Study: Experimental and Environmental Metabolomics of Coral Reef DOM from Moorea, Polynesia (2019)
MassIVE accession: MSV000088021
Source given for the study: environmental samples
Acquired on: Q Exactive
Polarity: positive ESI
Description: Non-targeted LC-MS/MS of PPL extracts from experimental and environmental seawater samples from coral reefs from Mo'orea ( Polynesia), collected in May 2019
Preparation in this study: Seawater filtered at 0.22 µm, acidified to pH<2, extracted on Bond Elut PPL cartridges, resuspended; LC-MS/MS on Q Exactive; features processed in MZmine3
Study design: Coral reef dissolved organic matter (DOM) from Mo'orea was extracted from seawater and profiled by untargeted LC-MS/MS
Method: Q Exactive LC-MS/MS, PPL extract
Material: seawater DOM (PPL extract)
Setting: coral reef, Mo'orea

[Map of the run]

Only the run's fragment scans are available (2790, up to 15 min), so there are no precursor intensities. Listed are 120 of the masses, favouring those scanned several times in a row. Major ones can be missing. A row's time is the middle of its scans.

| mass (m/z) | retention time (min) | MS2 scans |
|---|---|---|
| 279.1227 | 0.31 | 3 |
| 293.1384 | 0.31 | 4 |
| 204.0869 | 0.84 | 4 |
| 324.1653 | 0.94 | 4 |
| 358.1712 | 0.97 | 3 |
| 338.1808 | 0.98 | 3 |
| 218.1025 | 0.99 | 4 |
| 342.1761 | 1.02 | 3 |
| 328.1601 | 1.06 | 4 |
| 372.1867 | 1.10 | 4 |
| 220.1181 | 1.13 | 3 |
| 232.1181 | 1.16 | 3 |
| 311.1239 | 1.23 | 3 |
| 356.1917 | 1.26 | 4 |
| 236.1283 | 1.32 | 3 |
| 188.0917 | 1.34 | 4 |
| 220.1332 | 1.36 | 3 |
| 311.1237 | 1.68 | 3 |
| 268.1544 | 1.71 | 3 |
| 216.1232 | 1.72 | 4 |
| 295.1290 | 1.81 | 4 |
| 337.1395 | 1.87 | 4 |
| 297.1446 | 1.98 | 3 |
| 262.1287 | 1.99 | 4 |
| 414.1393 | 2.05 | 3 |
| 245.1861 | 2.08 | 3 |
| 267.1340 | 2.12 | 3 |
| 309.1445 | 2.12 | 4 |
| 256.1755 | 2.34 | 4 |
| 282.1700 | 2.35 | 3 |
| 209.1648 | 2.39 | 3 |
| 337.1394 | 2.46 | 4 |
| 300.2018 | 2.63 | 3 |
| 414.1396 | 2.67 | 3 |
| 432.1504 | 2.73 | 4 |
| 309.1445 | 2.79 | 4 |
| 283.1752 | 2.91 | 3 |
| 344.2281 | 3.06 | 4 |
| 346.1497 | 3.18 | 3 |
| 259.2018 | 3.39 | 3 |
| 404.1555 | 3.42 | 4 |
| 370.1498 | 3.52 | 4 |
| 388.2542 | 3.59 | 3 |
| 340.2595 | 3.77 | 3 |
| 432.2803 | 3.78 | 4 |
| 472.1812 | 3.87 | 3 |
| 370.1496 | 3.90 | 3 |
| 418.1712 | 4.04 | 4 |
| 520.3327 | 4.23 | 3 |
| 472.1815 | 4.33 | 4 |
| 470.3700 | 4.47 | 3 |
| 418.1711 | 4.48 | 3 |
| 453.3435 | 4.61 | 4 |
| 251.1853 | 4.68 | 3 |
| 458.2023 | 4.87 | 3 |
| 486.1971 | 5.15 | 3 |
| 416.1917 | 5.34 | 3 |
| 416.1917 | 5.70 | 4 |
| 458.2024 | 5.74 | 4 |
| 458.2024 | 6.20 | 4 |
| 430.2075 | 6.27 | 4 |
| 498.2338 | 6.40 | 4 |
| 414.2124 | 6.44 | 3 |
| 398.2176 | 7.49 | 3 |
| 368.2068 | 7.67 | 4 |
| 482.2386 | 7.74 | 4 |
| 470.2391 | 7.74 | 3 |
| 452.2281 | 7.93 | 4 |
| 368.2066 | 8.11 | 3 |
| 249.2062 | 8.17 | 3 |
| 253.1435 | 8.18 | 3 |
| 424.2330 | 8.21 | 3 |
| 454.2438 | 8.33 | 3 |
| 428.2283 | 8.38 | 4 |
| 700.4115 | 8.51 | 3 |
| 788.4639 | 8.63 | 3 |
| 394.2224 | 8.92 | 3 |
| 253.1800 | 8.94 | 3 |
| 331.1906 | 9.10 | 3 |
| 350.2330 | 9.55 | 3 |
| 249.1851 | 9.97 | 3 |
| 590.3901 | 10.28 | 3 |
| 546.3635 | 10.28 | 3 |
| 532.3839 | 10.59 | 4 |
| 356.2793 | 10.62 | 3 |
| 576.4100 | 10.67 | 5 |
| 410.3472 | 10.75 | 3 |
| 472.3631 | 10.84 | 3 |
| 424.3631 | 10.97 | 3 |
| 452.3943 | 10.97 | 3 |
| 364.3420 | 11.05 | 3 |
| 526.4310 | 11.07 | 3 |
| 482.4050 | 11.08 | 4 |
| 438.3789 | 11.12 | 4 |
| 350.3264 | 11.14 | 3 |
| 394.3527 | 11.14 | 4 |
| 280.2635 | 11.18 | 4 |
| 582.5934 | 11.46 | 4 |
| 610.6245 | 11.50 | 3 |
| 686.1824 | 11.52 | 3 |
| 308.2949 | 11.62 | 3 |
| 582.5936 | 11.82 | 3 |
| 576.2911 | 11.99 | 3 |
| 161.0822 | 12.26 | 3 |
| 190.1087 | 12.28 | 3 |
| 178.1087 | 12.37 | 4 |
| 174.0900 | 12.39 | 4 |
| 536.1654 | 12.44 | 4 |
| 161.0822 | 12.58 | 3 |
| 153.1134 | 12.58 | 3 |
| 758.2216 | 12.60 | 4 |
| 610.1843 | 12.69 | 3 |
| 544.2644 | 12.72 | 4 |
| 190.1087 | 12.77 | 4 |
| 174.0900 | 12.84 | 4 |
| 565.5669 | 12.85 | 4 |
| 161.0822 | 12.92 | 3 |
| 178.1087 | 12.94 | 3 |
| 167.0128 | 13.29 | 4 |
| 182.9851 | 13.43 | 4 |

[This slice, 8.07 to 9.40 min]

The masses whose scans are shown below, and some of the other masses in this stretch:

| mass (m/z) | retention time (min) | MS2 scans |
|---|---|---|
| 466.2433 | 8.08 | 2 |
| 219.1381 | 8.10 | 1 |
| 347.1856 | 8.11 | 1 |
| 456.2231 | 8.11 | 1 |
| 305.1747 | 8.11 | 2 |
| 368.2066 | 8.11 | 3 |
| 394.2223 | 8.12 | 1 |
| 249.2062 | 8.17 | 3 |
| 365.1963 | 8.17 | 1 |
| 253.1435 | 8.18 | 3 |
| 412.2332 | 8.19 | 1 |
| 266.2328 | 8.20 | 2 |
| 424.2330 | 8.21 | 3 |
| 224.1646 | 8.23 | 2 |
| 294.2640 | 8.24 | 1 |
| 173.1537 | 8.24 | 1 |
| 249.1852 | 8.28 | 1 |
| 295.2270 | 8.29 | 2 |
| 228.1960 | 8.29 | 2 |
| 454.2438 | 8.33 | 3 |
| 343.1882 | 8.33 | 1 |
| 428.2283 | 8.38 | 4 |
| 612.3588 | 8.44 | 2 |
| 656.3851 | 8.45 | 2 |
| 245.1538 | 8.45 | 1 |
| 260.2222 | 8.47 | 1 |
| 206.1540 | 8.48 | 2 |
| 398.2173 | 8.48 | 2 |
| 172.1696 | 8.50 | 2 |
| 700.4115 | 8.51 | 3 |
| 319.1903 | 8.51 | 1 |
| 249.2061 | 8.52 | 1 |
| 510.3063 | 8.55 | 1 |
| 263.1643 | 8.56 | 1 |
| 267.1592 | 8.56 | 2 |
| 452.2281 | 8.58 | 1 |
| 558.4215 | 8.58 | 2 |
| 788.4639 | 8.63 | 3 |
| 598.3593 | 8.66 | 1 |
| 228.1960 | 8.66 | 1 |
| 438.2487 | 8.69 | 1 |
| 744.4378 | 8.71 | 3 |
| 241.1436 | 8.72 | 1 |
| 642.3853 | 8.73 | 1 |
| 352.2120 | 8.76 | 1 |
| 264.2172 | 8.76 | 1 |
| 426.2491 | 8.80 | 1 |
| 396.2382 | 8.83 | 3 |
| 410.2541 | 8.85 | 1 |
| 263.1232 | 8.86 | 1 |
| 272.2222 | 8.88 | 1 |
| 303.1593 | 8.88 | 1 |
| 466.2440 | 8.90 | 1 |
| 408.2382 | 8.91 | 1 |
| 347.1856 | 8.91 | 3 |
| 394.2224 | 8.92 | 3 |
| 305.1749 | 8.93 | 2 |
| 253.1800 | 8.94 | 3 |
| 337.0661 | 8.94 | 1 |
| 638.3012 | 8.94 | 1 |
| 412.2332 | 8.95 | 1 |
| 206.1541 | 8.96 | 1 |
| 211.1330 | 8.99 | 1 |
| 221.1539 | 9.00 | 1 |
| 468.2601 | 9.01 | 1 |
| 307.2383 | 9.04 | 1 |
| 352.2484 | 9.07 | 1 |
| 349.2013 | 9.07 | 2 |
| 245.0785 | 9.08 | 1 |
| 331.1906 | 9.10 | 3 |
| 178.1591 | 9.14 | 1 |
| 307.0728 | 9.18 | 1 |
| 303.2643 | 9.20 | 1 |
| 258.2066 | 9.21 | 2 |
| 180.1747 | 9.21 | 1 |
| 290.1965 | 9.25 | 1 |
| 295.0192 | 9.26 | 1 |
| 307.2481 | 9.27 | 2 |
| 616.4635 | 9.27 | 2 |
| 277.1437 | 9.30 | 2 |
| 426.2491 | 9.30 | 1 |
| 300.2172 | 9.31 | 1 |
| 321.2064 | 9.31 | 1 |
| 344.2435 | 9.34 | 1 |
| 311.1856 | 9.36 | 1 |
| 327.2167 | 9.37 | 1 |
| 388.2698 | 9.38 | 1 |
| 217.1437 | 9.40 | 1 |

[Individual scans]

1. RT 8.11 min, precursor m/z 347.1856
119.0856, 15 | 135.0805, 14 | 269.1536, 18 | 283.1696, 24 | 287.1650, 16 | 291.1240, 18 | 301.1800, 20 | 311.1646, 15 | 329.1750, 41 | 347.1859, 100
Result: The ion is C20H27O5+. Estimated probability 1.00.
Peak formulas, by exact mass: 347.1859 C20H27O5+ (precursor); 329.1750 C20H25O4+ (H2O lost); 311.1646 C20H23O3+ (2 H2O lost); 301.1800 C19H25O3+ (CH2O2 lost); 287.1650 C18H23O3+ (C2H4O2 lost); 283.1696 C19H23O2+ (CH2O2 + H2O lost); 269.1536 C18H21O2+ (C2H6O3 lost); 135.0805 C9H11O+; 119.0856 C9H11+

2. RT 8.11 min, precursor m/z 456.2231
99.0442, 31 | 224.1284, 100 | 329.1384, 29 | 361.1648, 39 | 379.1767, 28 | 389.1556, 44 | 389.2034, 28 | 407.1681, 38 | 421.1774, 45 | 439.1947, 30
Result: The ion is C22H34NO9+. Estimated probability 1.00.
Peak formulas, by exact mass: 389.2034 C18H31NO8+•; 361.1648 C20H25O6+; 329.1384 C19H21O5+; 224.1284 C12H18NO3+; 99.0442 C5H7O2+

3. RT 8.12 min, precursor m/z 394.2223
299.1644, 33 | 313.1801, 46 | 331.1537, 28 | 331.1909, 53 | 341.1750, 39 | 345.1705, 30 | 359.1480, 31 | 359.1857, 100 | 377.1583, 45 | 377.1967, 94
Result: C21H32NO6+; most likely C21H28O6 as [M+NH4]+. No structure assigned. Estimated probability 0.98.
Peak formulas, by exact mass: 377.1967 C21H29O6+ (NH3 lost); 359.1857 C21H27O5+ (H2O + NH3 lost); 345.1705 C20H25O5+; 341.1750 C21H25O4+ (2 H2O + NH3 lost); 331.1909 C20H27O4+ (CH5NO2 lost); 331.1537 C19H23O5+; 313.1801 C20H25O3+; 299.1644 C19H23O3+

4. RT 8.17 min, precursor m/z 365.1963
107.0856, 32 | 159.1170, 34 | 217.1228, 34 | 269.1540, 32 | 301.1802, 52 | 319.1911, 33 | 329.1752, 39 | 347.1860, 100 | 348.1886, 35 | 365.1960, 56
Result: The ion is C20H29O6+. Estimated probability 1.00.
Peak formulas, by exact mass: 365.1960 C20H29O6+ (precursor); 347.1860 C20H27O5+ (H2O lost); 329.1752 C20H25O4+ (2 H2O lost); 319.1911 C19H27O4+ (CH2O2 lost); 301.1802 C19H25O3+ (CH2O2 + H2O lost); 269.1540 C18H21O2+; 217.1228 C14H17O2+; 159.1170 C12H15+; 107.0856 C8H11+

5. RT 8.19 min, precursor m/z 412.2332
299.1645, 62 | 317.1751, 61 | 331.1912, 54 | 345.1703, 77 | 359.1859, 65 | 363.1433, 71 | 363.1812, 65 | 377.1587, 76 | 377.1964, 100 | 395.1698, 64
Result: C21H34NO7+; most likely C21H30O7 as [M+NH4]+. No structure assigned. Estimated probability 0.97.
Peak formulas, by exact mass: 377.1964 C21H29O6+ (H2O + NH3 lost); 363.1812 C20H27O6+; 359.1859 C21H27O5+ (2 H2O + NH3 lost); 345.1703 C20H25O5+; 331.1912 C20H27O4+; 317.1751 C19H25O4+; 299.1645 C19H23O3+

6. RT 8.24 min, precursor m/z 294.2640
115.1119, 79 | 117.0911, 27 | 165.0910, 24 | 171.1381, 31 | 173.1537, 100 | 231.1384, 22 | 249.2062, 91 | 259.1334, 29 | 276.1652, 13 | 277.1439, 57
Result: C15H36NO4+; most likely C15H32O4 as [M+NH4]+. No structure assigned. Much of the strong signal is not assigned to this ion.

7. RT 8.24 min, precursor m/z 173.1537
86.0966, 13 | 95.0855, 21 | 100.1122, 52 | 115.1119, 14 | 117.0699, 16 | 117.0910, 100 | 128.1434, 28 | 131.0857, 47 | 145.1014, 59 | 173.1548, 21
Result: Losses from the precursor: C4H8 to 117.0910. Fragments with one fitting formula: 128.1434 C8H18N+, 117.0910 C6H13O2+, 115.1119 C7H15O+, 100.1122 C6H14N+. No confident formula. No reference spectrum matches.

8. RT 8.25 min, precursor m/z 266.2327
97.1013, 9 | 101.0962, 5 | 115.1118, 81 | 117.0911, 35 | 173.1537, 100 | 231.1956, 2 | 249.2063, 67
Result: Likely Tri(propylene glycol) butyl ether, CCCCOCC(C)OCC(C)OCC(C)O (C13H28O4, [M+NH4]+). Estimated probability 0.71. Likely class: Organooxygen compounds.
Possible structures for C13H28O4 [M+NH4]+ (probability): 71% Tri(propylene glycol) butyl ether, CCCCOCC(C)OCC(C)OCC(C)O; 8% 3-[3-(3-butoxypropoxy)propoxy]propan-1-ol, CCCCOCCCOCCCOCCCO; 21% something else
Peak formulas, by exact mass: 249.2063 C13H29O4+ (NH3 lost); 173.1537 C10H21O2+ from *C(C)COC(C)COCCCC; 117.0911 C6H13O2+ from *CC(C)OCC(C)O; 115.1118 C7H15O+ from *C(C)COCCCC; 101.0962 C6H13O+; 97.1013 C7H13+

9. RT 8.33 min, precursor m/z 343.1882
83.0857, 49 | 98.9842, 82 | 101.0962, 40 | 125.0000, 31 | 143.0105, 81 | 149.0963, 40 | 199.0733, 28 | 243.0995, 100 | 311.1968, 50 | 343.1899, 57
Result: Tentatively bis(2-butoxyethyl) 2-hydroxyethyl phosphate, CCCCOCCOP(=O)(OCCO)OCCOCCCC or a related isomer (C14H31O7P, [M+H]+). Estimated probability 0.51.
Possible structures for C14H31O7P [M+H]+ (probability): 27% bis(2-butoxyethyl) 2-hydroxyethyl phosphate, CCCCOCCOP(=O)(OCCO)OCCOCCCC; 73% something else
Peak formulas, by exact mass: 343.1899 C14H32O7P+ (precursor); 243.0995 C8H20O6P+; 199.0733 C6H16O5P+; 149.0963 C10H13O+; 143.0105 C2H8O5P+; 125.0000 C2H6O4P+; 101.0962 C6H13O+; 98.9842 H4O4P+; 83.0857 C6H11+

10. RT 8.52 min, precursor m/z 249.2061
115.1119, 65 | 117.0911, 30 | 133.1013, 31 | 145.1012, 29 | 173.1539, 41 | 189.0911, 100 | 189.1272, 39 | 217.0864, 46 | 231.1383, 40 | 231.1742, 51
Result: C13H29O4+; most likely C13H28O4 as [M+H]+. No structure assigned. Much of the strong signal is not assigned to this ion.

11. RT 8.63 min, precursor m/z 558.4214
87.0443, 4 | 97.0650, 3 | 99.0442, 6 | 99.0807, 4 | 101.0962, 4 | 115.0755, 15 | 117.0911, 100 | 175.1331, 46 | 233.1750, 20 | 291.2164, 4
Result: [M+NH4]+ of C27H56O10; best candidate, uncertain: PPG (9), CC(O)COC(C)COC(C)COC(C)COC(C)COC(C)COC(C)COC(C)COC(C)CO. Estimated probability 0.65. Likely class: Organooxygen compounds.
Possible structures for C27H56O10 [M+NH4]+ (probability): 65% PPG (9), CC(O)COC(C)COC(C)COC(C)COC(C)COC(C)COC(C)COC(C)COC(C)CO; 35% something else
Peak formulas, by exact mass: 291.2164 C15H31O5+; 233.1750 C12H25O4+; 175.1331 C9H19O3+; 117.0911 C6H13O2+; 115.0755 C6H11O2+; 101.0962 C6H13O+; 99.0807 C6H11O+; 99.0442 C5H7O2+; 87.0443 C4H7O2+

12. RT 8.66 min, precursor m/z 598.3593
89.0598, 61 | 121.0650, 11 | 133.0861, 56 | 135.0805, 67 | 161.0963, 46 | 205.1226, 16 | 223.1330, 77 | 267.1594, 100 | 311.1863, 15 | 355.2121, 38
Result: Tentatively CC(C)(c1ccc(OCCOCCOCCOCCO)cc1)c1ccc(OCCOCCOCCOCCO)cc1 or a related isomer (C31H48O10, [M+NH4]+). Estimated probability 0.51. Likely class: Benzene and substituted derivatives.
Possible structures for C31H48O10 [M+NH4]+ (probability): 37% CC(C)(c1ccc(OCCOCCOCCOCCO)cc1)c1ccc(OCCOCCOCCOCCO)cc1; 7% CCC(c1ccc(OCCOCCOCCOCCO)cc1)c1ccc(OCCOCCOCCOCCO)cc1; 3% CC(C)(c1ccc(OCCOCCOCCO)cc1)c1ccc(OCCOCCOCCOCCO)c(CCO)c1; 53% something else
Peak formulas, by exact mass: 355.2121 C19H31O6+; 311.1863 C17H27O5+; 267.1594 C15H23O4+; 223.1330 C13H19O3+; 205.1226 C13H17O2+; 161.0963 C11H13O+; 135.0805 C9H11O+; 133.0861 C6H13O3+; 121.0650 C8H9O+; 89.0598 C4H9O2+

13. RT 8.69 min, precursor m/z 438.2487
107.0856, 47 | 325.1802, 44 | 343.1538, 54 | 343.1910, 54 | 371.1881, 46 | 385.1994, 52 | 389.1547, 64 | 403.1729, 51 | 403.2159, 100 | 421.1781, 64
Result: C23H36NO7+; most likely C23H32O7 as [M+NH4]+. No structure assigned. Estimated probability 0.96.
Peak formulas, by exact mass: 343.1910 C21H27O4+; 343.1538 C20H23O5+; 325.1802 C21H25O3+; 107.0856 C8H11+

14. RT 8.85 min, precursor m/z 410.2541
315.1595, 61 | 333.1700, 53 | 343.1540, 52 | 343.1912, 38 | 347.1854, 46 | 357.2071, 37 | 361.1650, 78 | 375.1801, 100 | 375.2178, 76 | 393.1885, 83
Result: C22H36NO6+; most likely C22H32O6 as [M+NH4]+. No structure assigned. Estimated probability 0.89.
Peak formulas, by exact mass: 375.2178 C22H31O5+ (H2O + NH3 lost); 357.2071 C22H29O4+ (2 H2O + NH3 lost); 347.1854 C20H27O5+; 343.1912 C21H27O4+; 333.1700 C19H25O5+; 315.1595 C19H23O4+

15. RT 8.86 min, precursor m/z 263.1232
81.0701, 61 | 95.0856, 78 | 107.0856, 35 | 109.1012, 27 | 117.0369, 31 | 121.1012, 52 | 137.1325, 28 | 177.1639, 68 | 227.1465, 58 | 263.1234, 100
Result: Tentative composition C13H24ClOS+. Estimated probability 0.53.
Peak formulas, by exact mass: 263.1234 C13H24ClOS+ (precursor); 227.1465 C13H23OS+ (HCl lost); 177.1639 C13H21+; 137.1325 C10H17+; 121.1012 C9H13+; 117.0369 C5H9OS+; 109.1012 C8H13+; 107.0856 C8H11+; 95.0856 C7H11+; 81.0701 C6H9+

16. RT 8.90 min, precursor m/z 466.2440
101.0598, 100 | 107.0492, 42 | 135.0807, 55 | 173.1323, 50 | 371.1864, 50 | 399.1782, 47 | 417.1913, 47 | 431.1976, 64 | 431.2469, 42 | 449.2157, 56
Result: Tentative composition C24H36NO8+. Estimated probability 0.89.
Peak formulas, by exact mass: 417.1913 C23H29O7+; 371.1864 C22H27O5+; 173.1323 C13H17+; 135.0807 C9H11O+; 107.0492 C7H7O+; 101.0598 C5H9O2+

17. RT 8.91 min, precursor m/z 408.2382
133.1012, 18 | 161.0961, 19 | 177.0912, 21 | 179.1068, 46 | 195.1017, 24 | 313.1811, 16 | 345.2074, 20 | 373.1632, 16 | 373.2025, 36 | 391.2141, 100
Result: C22H34NO6+; most likely C22H30O6 as [M+NH4]+. No structure assigned. Estimated probability 0.98.
Possible structures for C22H30O6 [M+NH4]+ (probability): 12% Neoquassin, COC1=CC(C)C2CC3OC(O)CC4C(C)=C(OC)C(=O)C(C2(C)C1=O)C34C; 88% something else
Peak formulas, by exact mass: 345.2074 C21H29O4+ (CH5NO2 lost); 313.1811 C20H25O3+; 195.1017 C11H15O3+; 179.1068 C11H15O2+; 177.0912 C11H13O2+; 161.0961 C11H13O+; 133.1012 C10H13+

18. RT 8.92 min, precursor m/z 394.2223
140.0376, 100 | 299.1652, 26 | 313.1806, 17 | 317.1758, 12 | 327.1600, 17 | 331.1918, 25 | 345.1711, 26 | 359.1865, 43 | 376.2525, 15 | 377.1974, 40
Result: C21H32NO6+; most likely C21H28O6 as [M+NH4]+. No structure assigned. Estimated probability 0.97.
Peak formulas, by exact mass: 377.1974 C21H29O6+ (NH3 lost); 359.1865 C21H27O5+ (H2O + NH3 lost); 345.1711 C20H25O5+; 327.1600 C20H23O4+; 317.1758 C19H25O4+ (C2H7NO2 lost); 313.1806 C20H25O3+; 299.1652 C19H23O3+

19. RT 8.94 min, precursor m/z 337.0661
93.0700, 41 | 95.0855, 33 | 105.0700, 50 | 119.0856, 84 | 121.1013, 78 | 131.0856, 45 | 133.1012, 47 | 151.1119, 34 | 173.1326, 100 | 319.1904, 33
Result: Fragments with one fitting formula: 133.1012 C10H13+, 131.0856 C10H11+, 121.1013 C9H13+, 119.0856 C9H11+, 105.0700 C8H9+, 95.0855 C7H11+, 93.0700 C7H9+. No confident formula. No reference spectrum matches.

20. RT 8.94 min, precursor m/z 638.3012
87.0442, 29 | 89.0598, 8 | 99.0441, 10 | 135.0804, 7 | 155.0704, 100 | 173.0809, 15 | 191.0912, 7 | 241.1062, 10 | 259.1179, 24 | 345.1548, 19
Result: Likely CC(O)CC(=O)OC(C)CC(=O)OC(C)CC(=O)OC(C)CC(=O)OC(C)CC(=O)OC(C)CC(=O)OC(C)CC(=O)O (C28H44O15, [M+NH4]+). Estimated probability 0.71. Likely class: Carboxylic acids and derivatives.
Possible structures for C28H44O15 [M+NH4]+ (probability): 71% CC(O)CC(=O)OC(C)CC(=O)OC(C)CC(=O)OC(C)CC(=O)OC(C)CC(=O)OC(C)CC(=O)OC(C)CC(=O)O; 29% something else
Peak formulas, by exact mass: 345.1548 C16H25O8+; 259.1179 C12H19O6+; 191.0912 C8H15O5+; 173.0809 C8H13O4+; 155.0704 C8H11O3+; 135.0804 C9H11O+; 99.0441 C5H7O2+; 89.0598 C4H9O2+; 87.0442 C4H7O2+

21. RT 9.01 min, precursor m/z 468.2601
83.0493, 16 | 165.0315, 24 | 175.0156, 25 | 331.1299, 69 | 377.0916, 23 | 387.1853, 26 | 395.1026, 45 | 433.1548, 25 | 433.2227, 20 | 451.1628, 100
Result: C24H38NO8+; most likely C24H34O8 as [M+NH4]+. No structure assigned. Much of the strong signal is not assigned to this ion.

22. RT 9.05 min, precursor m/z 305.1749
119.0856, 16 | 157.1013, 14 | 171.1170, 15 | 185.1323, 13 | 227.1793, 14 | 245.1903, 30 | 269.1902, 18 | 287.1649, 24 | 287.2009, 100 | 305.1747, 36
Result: The ion is C18H25O4+. Estimated probability 0.98.
Peak formulas, by exact mass: 305.1747 C18H25O4+ (precursor); 287.1649 C18H23O3+ (H2O lost); 227.1793 C17H23+ (CH2O4 lost); 185.1323 C14H17+; 171.1170 C13H15+; 157.1013 C12H13+; 119.0856 C9H11+

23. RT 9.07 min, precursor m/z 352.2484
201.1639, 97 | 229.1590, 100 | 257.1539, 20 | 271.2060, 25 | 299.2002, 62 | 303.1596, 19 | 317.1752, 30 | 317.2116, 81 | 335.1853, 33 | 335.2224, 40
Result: C20H34NO4+; most likely C20H30O4 as [M+NH4]+. No structure assigned. Estimated probability 0.99.
Peak formulas, by exact mass: 335.2224 C20H31O4+ (NH3 lost); 317.2116 C20H29O3+ (H2O + NH3 lost); 299.2002 C20H27O2+ (2 H2O + NH3 lost); 271.2060 C19H27O+; 257.1539 C17H21O2+; 201.1639 C15H21+

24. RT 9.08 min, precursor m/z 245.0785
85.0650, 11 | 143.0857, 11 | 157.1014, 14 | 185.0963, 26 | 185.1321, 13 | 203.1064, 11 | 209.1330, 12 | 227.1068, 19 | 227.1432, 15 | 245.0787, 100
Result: Tentative composition C12H14NaO4+.

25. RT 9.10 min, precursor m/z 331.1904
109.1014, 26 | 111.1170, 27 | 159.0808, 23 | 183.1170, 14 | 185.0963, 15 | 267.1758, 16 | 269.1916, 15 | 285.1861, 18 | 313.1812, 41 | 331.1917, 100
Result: The ion is C20H27O4+. Estimated probability 1.00.
Peak formulas, by exact mass: 331.1917 C20H27O4+ (precursor); 185.0963 C13H13O+; 183.1170 C14H15+; 159.0808 C11H11O+; 111.1170 C8H15+; 109.1014 C8H13+

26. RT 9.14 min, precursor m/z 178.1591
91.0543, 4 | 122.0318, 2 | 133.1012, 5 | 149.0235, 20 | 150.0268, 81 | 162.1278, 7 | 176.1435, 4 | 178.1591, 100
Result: The ion is C12H20N+. Much of the strong signal is not assigned to this ion.

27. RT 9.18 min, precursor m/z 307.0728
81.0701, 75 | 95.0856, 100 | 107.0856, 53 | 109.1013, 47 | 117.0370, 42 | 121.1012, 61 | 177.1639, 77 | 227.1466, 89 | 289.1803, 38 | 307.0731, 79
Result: Fragments with one fitting formula: 121.1012 C9H13+, 109.1013 C8H13+, 107.0856 C8H11+, 95.0856 C7H11+, 81.0701 C6H9+. No confident formula. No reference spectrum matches.

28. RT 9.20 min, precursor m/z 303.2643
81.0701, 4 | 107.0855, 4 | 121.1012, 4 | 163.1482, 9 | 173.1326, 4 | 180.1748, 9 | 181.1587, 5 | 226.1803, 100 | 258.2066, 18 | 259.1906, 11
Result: Tentative composition C16H35N2O3+. Estimated probability 0.60.
Peak formulas, by exact mass: 258.2066 C14H28NO3+ (C2H7N lost); 226.1803 C13H24NO2+; 163.1482 C12H19+; 121.1012 C9H13+; 107.0855 C8H11+; 81.0701 C6H9+

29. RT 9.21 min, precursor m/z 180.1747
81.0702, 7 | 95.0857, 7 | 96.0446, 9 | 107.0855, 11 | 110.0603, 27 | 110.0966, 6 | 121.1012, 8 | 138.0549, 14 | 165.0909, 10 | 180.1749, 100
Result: The ion is C12H22N+. A better scan would help confirm this.

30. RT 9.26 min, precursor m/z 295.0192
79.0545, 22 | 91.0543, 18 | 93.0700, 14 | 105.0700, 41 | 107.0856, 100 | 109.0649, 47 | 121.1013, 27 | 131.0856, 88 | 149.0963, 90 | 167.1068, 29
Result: Fragments with one fitting formula: 93.0700 C7H9+, 91.0543 C7H7+, 79.0545 C6H7+. No confident formula. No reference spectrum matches.

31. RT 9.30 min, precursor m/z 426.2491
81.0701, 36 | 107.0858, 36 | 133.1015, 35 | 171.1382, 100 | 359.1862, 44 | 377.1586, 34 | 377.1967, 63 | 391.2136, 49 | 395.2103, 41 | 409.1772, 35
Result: C22H36NO7+; most likely C22H32O7 as [M+NH4]+. No structure assigned. Estimated probability 0.85.
Peak formulas, by exact mass: 377.1967 C21H29O6+; 359.1862 C21H27O5+; 171.1382 C10H19O2+; 133.1015 C10H13+; 107.0858 C8H11+; 81.0701 C6H9+

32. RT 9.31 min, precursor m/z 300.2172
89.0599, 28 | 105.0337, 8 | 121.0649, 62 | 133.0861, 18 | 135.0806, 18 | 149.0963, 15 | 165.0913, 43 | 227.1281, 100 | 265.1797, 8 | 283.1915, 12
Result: The ion is C16H30NO4+. A better scan would help confirm this. Estimated probability 0.91.
Peak formulas, by exact mass: 283.1915 C16H27O4+ (NH3 lost); 265.1797 C16H25O3+ (H2O + NH3 lost); 227.1281 C12H19O4+ (C4H11N lost); 165.0913 C10H13O2+; 149.0963 C10H13O+; 135.0806 C9H11O+; 121.0649 C8H9O+; 105.0337 C7H5O+

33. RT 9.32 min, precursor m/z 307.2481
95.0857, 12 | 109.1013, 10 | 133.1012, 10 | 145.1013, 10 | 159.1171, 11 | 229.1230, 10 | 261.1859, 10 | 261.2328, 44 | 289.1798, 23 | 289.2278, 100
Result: Tentative composition C16H35O5+. A better scan would help confirm this. Much of the strong signal is not assigned to this ion.

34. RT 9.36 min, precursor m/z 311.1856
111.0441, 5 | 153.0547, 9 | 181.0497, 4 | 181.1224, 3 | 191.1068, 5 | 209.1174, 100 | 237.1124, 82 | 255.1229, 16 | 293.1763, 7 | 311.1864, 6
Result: C17H27O5+; most likely C17H26O5 as [M+H]+. No structure assigned. Estimated probability 0.83.
Peak formulas, by exact mass: 311.1864 C17H27O5+ (precursor); 255.1229 C13H19O5+ (C4H8 lost); 237.1124 C13H17O4+ (C4H10O lost); 209.1174 C12H17O3+; 191.1068 C12H15O2+; 181.0497 C9H9O4+; 153.0547 C8H9O3+; 111.0441 C6H7O2+

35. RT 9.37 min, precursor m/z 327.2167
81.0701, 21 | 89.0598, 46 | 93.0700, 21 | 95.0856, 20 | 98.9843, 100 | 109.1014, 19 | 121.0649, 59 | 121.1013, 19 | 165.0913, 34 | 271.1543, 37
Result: C18H31O5+; most likely C18H30O5 as [M+H]+. No structure assigned. Estimated probability 0.93.
Peak formulas, by exact mass: 271.1543 C14H23O5+ (C4H8 lost); 165.0913 C10H13O2+; 121.1013 C9H13+; 121.0649 C8H9O+; 109.1014 C8H13+; 95.0856 C7H11+; 93.0700 C7H9+; 81.0701 C6H9+

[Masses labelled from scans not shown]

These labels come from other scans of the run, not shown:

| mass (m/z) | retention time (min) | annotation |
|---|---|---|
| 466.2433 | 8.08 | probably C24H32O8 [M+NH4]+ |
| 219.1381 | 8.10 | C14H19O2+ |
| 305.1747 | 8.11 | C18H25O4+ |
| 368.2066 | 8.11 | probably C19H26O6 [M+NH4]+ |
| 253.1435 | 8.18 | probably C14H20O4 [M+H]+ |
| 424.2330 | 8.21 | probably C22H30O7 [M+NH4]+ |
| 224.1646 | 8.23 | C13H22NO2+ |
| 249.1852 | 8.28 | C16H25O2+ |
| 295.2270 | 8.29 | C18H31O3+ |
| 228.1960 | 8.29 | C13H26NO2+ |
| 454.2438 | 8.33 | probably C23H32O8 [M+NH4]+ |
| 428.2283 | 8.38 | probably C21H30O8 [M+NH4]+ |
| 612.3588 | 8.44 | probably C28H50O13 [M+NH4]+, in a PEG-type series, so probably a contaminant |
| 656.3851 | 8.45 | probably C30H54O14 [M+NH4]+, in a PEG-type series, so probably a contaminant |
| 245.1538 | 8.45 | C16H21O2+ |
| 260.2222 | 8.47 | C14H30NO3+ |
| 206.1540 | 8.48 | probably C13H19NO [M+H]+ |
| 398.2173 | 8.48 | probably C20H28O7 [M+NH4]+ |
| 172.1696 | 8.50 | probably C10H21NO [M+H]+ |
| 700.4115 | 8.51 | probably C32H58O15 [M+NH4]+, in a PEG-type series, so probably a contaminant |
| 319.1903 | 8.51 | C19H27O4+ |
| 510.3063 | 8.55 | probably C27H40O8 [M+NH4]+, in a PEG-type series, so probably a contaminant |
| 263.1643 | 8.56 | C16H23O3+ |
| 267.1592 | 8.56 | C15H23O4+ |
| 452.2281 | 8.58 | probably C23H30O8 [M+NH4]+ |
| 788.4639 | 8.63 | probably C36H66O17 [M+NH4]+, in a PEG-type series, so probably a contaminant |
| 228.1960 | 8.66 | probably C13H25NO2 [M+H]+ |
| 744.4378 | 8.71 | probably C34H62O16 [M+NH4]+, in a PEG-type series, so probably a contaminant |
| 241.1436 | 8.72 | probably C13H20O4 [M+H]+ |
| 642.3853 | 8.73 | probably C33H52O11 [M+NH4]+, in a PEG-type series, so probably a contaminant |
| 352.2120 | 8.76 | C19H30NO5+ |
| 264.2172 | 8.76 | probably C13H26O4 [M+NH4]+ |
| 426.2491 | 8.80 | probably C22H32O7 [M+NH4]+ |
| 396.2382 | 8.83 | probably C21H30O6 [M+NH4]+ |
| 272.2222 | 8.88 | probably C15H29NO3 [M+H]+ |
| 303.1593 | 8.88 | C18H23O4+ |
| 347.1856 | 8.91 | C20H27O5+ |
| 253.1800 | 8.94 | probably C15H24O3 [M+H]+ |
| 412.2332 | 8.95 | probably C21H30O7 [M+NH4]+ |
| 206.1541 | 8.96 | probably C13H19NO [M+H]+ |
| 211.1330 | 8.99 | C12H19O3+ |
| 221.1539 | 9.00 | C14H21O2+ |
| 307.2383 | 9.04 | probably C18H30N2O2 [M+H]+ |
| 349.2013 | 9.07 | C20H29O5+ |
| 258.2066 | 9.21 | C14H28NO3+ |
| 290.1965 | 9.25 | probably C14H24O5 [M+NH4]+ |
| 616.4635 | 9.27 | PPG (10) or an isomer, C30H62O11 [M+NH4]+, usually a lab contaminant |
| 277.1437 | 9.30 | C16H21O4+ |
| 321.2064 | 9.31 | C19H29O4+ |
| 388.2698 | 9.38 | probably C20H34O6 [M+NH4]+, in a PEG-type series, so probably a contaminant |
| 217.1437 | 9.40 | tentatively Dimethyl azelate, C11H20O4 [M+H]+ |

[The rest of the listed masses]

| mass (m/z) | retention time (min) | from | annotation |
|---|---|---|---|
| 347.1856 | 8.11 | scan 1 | C20H27O5+ |
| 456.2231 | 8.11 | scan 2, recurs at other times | C22H34NO9+ (perhaps background, or a peak's tail) |
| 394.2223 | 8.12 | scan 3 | probably C21H28O6 [M+NH4]+ |
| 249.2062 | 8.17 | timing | probably [M+H]+ of the molecule that gives 266.2328 (likely Tri(propylene glycol) butyl ether), usually a lab contaminant |
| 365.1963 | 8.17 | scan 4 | C20H29O6+ |
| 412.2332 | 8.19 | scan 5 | probably C21H30O7 [M+NH4]+ |
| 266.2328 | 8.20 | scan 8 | likely Tri(propylene glycol) butyl ether, C13H28O4 [M+NH4]+, usually a lab contaminant |
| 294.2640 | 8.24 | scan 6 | probably C15H32O4 [M+NH4]+ (the spectrum may be mixed) |
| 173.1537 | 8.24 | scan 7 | unknown |
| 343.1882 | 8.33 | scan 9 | tentatively bis(2-butoxyethyl) 2-hydroxyethyl phosphate or an isomer, C14H31O7P [M+H]+, usually a lab contaminant |
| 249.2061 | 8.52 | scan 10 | probably C13H28O4 [M+H]+ (the spectrum may be mixed) |
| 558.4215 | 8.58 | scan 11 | tentatively PPG (9), C27H56O10 [M+NH4]+, usually a lab contaminant |
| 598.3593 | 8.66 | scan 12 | tentatively CC(C)(c1ccc(OCCOCCOCCOCCO)cc1)c1ccc(OCCOCCOCCOCCO)cc1 or an isomer, C31H48O10 [M+NH4]+, usually a lab contaminant |
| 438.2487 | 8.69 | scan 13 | probably C23H32O7 [M+NH4]+ |
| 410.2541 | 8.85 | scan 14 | probably C22H32O6 [M+NH4]+ |
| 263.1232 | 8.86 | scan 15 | tentatively C13H24ClOS+ |
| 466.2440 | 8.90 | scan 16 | tentatively C24H36NO8+ |
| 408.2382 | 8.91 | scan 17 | probably C22H30O6 [M+NH4]+ |
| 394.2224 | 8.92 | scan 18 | probably C21H28O6 [M+NH4]+ |
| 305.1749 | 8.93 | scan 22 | C18H25O4+ |
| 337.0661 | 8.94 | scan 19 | unknown |
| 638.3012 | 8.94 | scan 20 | likely CC(O)CC(=O)OC(C)CC(=O)OC(C)CC(=O)OC(C)CC(=O)OC(C)CC(=O)OC(C)CC(=O)OC(C)CC(=O)O, C28H44O15 [M+NH4]+, usually a lab contaminant |
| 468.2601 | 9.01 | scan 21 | probably C24H34O8 [M+NH4]+ (the spectrum may be mixed) |
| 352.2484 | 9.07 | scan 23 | probably C20H30O4 [M+NH4]+ |
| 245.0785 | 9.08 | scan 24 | tentatively C12H14NaO4+ |
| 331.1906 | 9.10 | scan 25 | C20H27O4+ |
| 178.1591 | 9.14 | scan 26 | probably C12H20N+ (the spectrum may be mixed) |
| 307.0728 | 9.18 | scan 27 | unknown |
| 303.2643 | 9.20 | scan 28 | tentatively C16H35N2O3+ |
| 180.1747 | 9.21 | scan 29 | probably C12H22N+ |
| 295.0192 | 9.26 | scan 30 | unknown |
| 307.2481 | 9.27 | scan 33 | tentatively C16H35O5+ (the spectrum may be mixed) |
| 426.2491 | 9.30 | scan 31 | probably C22H32O7 [M+NH4]+ |
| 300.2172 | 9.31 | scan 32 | probably C16H30NO4+, in a PEG-type series, so probably a contaminant |
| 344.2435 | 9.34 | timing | probably [M+NH4]+ of the molecule that gives 327.2167 (C18H30O5) |
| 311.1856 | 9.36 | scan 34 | probably C17H26O5 [M+H]+ |
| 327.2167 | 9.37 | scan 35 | probably C18H30O5 [M+H]+ |

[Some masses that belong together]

- At 8.20 min, 2 masses probably come from one molecule, likely Tri(propylene glycol) butyl ether (C13H28O4), usually a lab contaminant: 266.2328 [M+NH4]+ and 249.2062 [M+H]+.
- At 9.37 min, 2 masses probably come from one molecule, C18H30O5: 327.2167 [M+H]+ and 344.2435 [M+NH4]+.